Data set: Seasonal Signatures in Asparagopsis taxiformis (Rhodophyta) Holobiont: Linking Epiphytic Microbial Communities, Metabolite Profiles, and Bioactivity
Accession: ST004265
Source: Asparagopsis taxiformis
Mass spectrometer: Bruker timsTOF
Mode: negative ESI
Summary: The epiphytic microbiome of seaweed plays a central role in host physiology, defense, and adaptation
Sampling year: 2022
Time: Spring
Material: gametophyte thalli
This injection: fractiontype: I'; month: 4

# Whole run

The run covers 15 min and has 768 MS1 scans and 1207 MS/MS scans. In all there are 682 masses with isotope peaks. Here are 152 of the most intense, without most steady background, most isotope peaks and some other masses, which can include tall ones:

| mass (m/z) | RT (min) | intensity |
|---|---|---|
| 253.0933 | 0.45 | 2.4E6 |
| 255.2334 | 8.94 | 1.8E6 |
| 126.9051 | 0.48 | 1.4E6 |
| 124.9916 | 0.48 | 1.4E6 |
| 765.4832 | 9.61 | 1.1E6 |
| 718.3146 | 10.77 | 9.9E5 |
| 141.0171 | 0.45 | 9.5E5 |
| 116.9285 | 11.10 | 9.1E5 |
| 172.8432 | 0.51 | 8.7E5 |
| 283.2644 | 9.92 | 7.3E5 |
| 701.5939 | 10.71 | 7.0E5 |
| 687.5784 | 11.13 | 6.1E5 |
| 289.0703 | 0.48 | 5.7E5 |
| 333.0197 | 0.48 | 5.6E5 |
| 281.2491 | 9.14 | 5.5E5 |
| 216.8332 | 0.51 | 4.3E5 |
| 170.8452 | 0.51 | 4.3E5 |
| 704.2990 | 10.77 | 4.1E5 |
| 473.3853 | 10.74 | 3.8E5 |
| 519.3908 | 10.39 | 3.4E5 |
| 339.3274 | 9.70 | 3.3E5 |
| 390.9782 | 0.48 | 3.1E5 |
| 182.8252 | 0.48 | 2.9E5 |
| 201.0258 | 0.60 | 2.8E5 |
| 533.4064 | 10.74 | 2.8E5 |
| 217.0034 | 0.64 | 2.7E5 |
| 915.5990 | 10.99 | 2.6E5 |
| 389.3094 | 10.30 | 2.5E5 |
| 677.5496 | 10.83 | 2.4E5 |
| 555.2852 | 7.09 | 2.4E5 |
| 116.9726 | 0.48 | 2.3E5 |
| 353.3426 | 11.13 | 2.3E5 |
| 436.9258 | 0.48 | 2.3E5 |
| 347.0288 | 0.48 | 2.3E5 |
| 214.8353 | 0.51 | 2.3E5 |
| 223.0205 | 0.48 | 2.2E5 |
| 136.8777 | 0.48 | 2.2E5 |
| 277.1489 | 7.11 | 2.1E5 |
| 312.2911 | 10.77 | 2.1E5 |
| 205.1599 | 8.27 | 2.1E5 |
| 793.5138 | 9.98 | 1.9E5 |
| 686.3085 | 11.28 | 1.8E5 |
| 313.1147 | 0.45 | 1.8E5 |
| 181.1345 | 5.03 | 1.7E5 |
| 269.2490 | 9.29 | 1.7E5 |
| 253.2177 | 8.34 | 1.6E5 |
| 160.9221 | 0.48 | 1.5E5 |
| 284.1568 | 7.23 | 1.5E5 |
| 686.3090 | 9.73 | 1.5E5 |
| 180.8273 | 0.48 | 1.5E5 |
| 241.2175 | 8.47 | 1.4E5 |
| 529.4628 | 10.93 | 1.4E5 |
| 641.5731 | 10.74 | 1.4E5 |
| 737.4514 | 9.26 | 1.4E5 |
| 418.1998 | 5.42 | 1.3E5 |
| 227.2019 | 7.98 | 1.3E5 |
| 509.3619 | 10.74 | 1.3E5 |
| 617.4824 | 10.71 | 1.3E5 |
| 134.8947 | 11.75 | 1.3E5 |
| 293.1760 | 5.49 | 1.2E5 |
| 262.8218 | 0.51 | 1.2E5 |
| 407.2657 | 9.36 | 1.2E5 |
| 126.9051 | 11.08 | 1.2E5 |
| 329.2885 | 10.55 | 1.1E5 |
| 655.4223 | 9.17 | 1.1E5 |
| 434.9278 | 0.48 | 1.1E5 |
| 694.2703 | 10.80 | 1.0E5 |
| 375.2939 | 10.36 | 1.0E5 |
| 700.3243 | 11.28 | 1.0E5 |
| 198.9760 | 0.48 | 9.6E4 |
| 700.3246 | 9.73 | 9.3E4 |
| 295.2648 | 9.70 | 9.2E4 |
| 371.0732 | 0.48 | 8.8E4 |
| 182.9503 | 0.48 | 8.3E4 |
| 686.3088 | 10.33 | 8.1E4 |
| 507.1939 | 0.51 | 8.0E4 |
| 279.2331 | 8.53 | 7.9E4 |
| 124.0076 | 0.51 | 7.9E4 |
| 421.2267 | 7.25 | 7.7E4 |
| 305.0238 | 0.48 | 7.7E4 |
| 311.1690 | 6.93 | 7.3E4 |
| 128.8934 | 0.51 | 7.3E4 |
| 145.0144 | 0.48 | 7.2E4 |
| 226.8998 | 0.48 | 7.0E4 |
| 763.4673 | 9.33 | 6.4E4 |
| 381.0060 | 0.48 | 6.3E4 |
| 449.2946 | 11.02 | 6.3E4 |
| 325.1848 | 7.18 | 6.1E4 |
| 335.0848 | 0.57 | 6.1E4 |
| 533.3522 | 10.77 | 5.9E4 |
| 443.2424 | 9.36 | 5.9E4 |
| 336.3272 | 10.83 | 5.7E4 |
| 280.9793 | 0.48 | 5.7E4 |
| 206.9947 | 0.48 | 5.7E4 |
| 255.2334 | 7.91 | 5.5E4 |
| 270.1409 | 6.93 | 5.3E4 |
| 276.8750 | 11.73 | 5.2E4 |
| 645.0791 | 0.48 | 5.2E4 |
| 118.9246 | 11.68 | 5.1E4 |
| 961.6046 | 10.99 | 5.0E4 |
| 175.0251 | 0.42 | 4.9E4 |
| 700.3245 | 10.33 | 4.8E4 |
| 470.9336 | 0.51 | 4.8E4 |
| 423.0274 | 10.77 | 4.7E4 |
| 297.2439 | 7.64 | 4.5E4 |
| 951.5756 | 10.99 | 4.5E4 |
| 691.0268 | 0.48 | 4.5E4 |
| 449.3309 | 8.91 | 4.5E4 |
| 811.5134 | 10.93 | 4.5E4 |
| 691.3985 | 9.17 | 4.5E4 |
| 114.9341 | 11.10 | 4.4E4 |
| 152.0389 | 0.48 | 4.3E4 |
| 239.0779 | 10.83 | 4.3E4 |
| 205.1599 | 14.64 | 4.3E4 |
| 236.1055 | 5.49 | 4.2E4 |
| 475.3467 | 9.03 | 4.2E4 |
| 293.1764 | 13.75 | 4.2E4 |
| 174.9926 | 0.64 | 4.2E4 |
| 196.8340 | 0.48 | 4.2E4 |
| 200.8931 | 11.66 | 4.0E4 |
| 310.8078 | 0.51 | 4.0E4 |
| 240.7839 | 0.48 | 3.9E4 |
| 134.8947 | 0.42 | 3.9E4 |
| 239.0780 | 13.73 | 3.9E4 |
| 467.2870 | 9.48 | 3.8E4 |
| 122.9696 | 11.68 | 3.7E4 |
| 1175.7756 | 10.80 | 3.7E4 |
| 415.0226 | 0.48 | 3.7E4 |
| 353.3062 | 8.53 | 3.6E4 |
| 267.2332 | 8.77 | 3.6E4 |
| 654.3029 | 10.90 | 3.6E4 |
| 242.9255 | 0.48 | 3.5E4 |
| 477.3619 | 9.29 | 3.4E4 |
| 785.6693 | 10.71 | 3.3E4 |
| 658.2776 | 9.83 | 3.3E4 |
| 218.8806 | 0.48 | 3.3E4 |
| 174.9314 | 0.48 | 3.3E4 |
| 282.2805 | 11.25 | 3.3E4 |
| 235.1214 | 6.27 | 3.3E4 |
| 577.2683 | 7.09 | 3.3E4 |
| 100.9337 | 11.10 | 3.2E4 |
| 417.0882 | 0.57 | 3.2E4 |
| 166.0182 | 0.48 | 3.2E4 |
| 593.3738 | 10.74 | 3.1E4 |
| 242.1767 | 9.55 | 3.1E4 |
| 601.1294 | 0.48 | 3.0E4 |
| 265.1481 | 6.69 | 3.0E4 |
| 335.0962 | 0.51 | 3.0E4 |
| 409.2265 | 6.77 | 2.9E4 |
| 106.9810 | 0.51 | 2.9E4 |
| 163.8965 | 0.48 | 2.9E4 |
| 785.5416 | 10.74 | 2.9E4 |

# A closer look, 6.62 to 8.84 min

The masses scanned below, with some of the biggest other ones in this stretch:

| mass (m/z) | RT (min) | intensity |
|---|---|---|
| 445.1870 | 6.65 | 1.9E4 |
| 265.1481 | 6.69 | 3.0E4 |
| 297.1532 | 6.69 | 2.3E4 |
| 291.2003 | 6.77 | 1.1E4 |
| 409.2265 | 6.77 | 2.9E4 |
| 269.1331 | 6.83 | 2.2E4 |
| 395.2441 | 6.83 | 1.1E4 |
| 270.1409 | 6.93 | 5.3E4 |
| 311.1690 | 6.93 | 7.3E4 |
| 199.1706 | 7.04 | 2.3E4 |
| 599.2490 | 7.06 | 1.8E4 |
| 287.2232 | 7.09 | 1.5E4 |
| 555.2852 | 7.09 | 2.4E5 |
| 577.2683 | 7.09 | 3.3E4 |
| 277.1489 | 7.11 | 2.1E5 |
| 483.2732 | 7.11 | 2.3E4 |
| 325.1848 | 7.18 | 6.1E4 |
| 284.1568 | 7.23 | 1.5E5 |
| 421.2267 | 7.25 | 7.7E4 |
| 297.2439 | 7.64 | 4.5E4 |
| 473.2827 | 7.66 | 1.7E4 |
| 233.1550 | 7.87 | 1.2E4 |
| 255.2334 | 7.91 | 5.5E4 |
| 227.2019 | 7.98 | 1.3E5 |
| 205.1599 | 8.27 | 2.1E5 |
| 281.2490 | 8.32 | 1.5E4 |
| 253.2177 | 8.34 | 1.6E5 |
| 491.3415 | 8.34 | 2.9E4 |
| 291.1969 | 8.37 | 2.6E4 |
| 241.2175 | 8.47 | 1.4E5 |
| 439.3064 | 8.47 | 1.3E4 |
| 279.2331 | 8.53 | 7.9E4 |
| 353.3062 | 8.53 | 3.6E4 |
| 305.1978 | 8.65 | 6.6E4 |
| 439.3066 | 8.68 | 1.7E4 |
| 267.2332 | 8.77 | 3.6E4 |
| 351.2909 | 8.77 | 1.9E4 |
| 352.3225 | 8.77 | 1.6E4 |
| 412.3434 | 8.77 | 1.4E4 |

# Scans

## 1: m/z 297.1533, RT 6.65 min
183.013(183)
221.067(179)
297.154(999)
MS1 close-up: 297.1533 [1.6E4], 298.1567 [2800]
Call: Ion C16H25O3S-, likely [M-H]- of C16H26O3S; structure open. Class: Benzene and substituted derivatives. This scan alone may not settle the call.
Peak assignments:
183.013: C8H7O3S-
297.154: C16H25O3S- precursor
Chance of each structure for C16H26O3S [M-H]-:
4-decan-3-ylbenzenesulfonic acid, CCCCCCCC(CC)c1ccc(S(=O)(=O)O)cc1 (0.17)
4-decan-2-ylbenzenesulfonic acid, CCCCCCCCC(C)c1ccc(S(=O)(=O)O)cc1 (0.06)
4-decylbenzenesulfonic acid, CCCCCCCCCCc1ccc(S(=O)(=O)O)cc1 (0.04)
4-decan-5-ylbenzenesulfonic acid, CCCCCC(CCCC)c1ccc(S(=O)(=O)O)cc1 (0.04)
C10-LAS, CCCCCCC(CCC)c1ccc(S(=O)(=O)O)cc1 (0.03)
something else (0.66)

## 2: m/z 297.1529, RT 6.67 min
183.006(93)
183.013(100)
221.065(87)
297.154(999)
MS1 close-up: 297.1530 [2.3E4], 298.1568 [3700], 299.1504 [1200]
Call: Composition C16H25O3S-; not identified further. This scan alone may not settle the call.

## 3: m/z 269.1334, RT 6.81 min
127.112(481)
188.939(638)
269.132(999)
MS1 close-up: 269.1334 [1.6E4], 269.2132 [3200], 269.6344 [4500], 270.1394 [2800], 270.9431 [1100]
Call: Reads as multiply charged ion. Another ion of the same compound would help confirm this.

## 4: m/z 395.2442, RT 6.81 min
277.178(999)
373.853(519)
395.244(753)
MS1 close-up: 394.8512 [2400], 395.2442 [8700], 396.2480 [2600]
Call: Composition C22H35O6-; not identified further. This scan alone may not settle the call. Much of the strong signal is not assigned to this ion.

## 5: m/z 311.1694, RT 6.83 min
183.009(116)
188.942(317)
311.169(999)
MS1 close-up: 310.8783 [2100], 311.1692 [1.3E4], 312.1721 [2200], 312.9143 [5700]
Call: Composition C17H27O3S-; not identified further. This scan alone may not settle the call.

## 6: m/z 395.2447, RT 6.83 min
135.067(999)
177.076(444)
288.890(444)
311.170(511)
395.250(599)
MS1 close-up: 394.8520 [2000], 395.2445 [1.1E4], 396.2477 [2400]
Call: Composition C22H35O6-; not identified further.

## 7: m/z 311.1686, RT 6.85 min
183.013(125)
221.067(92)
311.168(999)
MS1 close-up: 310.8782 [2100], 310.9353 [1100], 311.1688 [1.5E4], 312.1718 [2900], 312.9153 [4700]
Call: [M-H]- of C17H28O3S; a weak lead is 4-undecylbenzenesulfonic acid, CCCCCCCCCCCc1ccc(S(=O)(=O)O)cc1 or something close to it. Class: Benzene and substituted derivatives. This scan alone may not settle the call.
Peak assignments:
183.013: C8H7O3S-
311.168: C17H27O3S- precursor

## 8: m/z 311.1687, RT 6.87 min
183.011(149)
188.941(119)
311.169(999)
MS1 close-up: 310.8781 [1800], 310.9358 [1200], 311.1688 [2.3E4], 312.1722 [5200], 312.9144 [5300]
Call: Composition C17H27O3S-; not identified further. This scan alone may not settle the call.

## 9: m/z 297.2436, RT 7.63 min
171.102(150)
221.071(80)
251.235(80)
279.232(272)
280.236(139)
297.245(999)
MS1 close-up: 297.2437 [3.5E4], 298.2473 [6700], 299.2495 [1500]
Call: Composition C18H33O3-; not identified further. Class: Fatty Acyls.
Peak assignments:
171.102: C9H15O3-
279.232: C18H31O2- loss of H2O
297.245: C18H33O3- precursor

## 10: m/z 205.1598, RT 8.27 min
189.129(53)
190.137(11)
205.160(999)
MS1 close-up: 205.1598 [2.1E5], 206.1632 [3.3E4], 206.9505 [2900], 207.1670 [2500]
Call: [M-H]- of C14H22O; best candidate, uncertain: 2,4-di-tert-Butylphenol, CC(C)(C)c1ccc(O)c(C(C)(C)C)c1. Class: Benzene and substituted derivatives.
Peak assignments:
189.129: C13H17O- loss of CH4
190.137: C13H18O-•
205.160: C14H21O- precursor
Chance of each structure for C14H22O [M-H]-:
2,4-di-tert-Butylphenol, CC(C)(C)c1ccc(O)c(C(C)(C)C)c1 (0.54)
2,6-Di-tert-butylphenol, CC(C)(C)c1cccc(C(C)(C)C)c1O (0.09)
2,5-Di-tert-butylphenol, CC(C)(C)c1ccc(C(C)(C)C)c(O)c1 (0.06)
something else (0.31)

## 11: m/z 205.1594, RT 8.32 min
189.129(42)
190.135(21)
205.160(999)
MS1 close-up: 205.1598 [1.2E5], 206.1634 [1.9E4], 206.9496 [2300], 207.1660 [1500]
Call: [M-H]- of C14H22O; best candidate, uncertain: 2,4-di-tert-Butylphenol, CC(C)(C)c1ccc(O)c(C(C)(C)C)c1. Class: Benzene and substituted derivatives.
Peak assignments:
189.129: C13H17O- loss of CH4
205.160: C14H21O- precursor
Chance of each structure for C14H22O [M-H]-:
2,4-di-tert-Butylphenol, CC(C)(C)c1ccc(O)c(C(C)(C)C)c1 (0.54)
2,6-Di-tert-butylphenol, CC(C)(C)c1cccc(C(C)(C)C)c1O (0.09)
2,5-Di-tert-butylphenol, CC(C)(C)c1ccc(C(C)(C)C)c(O)c1 (0.06)
something else (0.31)

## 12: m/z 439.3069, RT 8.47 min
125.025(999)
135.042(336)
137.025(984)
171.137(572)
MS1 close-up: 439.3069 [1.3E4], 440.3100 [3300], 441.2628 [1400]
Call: Composition C25H43O6-; not identified further.
Peak assignments:
125.025: C6H5O3-
137.025: C7H5O3-
Chance of each structure for C25H44O6 [M-H]-:
C=C(CC(CCC(=O)OCC(CC)CCCC)C(=O)OCC(CC)CCCC)C(=O)O (0.28)
something else (0.72)

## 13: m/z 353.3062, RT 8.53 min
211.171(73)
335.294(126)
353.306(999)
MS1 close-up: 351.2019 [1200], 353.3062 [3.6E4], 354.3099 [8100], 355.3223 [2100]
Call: Ion C22H41O3-, likely [M-H]- of C22H42O3; structure open.

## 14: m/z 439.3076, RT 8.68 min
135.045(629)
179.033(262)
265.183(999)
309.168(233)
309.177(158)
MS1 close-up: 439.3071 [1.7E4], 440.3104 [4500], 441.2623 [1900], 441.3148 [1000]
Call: Ion formula probably C25H43O6-. This scan alone may not settle the call.

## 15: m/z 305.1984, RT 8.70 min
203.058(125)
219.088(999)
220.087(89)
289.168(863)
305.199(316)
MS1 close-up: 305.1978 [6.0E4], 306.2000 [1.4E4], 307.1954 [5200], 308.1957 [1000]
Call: Ion formula probably C15H29O6-. This scan alone may not settle the call.
Peak assignments:
219.088: C9H15O6- loss of C6H14
305.199: C15H29O6- precursor

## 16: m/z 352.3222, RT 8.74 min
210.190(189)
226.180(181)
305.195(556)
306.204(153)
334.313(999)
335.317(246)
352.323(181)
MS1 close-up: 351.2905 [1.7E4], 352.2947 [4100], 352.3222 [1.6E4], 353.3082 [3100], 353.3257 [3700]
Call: Ion C22H42NO2-, likely [M-H]- of C22H43NO2; structure open.
Peak assignments:
226.180: C13H24NO2-
334.313: C22H40NO- loss of H2O
352.323: C22H42NO2- precursor

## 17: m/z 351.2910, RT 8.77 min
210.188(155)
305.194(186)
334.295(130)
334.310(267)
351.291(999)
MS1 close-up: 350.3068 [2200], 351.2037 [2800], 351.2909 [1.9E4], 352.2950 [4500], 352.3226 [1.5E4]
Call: Ion formula probably C22H39O3-. This scan alone may not settle the call.

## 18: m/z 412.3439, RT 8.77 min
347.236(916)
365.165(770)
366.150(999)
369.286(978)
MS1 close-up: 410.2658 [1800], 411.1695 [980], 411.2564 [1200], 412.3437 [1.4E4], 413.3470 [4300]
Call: Ion formula probably C24H46NO4-. This scan alone may not settle the call. Much of the strong signal is not assigned to this ion.

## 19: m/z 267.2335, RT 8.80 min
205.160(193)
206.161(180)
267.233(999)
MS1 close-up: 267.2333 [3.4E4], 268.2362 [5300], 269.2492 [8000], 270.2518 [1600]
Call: Tentatively the lipid FA 17:1 (C17H32O2, [M-H]-). This scan alone may not settle the call.
Peak assignments:
205.160: C14H21O-
267.233: C17H31O2- precursor

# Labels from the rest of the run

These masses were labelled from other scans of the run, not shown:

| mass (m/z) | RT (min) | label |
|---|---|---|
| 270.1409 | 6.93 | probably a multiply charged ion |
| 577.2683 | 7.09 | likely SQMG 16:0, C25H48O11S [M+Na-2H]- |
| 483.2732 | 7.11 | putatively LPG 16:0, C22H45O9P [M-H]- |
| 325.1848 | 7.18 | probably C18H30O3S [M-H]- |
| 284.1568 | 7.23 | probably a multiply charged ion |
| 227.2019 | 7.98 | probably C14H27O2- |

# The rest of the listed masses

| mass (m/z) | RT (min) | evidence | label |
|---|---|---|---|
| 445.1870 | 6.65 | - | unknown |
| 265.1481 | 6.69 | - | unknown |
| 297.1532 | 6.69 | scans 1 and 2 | probably C16H26O3S [M-H]- |
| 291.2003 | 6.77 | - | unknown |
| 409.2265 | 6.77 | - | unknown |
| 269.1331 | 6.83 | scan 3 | probably a multiply charged ion |
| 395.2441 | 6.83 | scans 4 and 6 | probably C22H35O6- (the spectrum may be mixed) |
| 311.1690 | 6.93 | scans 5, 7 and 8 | tentatively 4-undecylbenzenesulfonic acid or an isomer, C17H28O3S [M-H]-, usually a lab contaminant |
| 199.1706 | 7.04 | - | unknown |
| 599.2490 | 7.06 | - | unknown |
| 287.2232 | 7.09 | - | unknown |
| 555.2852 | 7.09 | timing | probably [M-H]- of the molecule that gives 577.2683 (likely SQMG 16:0) |
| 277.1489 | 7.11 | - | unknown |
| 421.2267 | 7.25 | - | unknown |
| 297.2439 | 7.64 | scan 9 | C18H33O3- |
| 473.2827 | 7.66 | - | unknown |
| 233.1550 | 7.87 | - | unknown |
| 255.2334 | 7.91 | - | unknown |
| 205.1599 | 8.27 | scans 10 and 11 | tentatively 2,4-di-tert-Butylphenol, C14H22O [M-H]-, usually a lab contaminant |
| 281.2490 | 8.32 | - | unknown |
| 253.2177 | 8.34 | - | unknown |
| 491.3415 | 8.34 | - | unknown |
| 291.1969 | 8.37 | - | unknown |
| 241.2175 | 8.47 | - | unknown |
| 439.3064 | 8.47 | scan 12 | C25H43O6- |
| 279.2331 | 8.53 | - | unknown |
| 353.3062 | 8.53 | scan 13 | probably C22H42O3 [M-H]- |
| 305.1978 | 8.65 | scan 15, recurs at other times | tentatively C15H29O6- (perhaps background, or a peak's tail) |
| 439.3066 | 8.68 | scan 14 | tentatively C25H43O6- |
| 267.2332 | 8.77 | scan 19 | tentatively FA 17:1, C17H32O2 [M-H]- |
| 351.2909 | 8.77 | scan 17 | tentatively C22H39O3- |
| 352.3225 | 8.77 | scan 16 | probably C22H43NO2 [M-H]- |
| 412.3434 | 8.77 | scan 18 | tentatively C24H46NO4- (the spectrum may be mixed) |

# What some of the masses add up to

- At 7.09 min, 2 masses probably come from one molecule, likely SQMG 16:0 (C25H48O11S): 577.2683 [M+Na-2H]- and 555.2852 [M-H]-.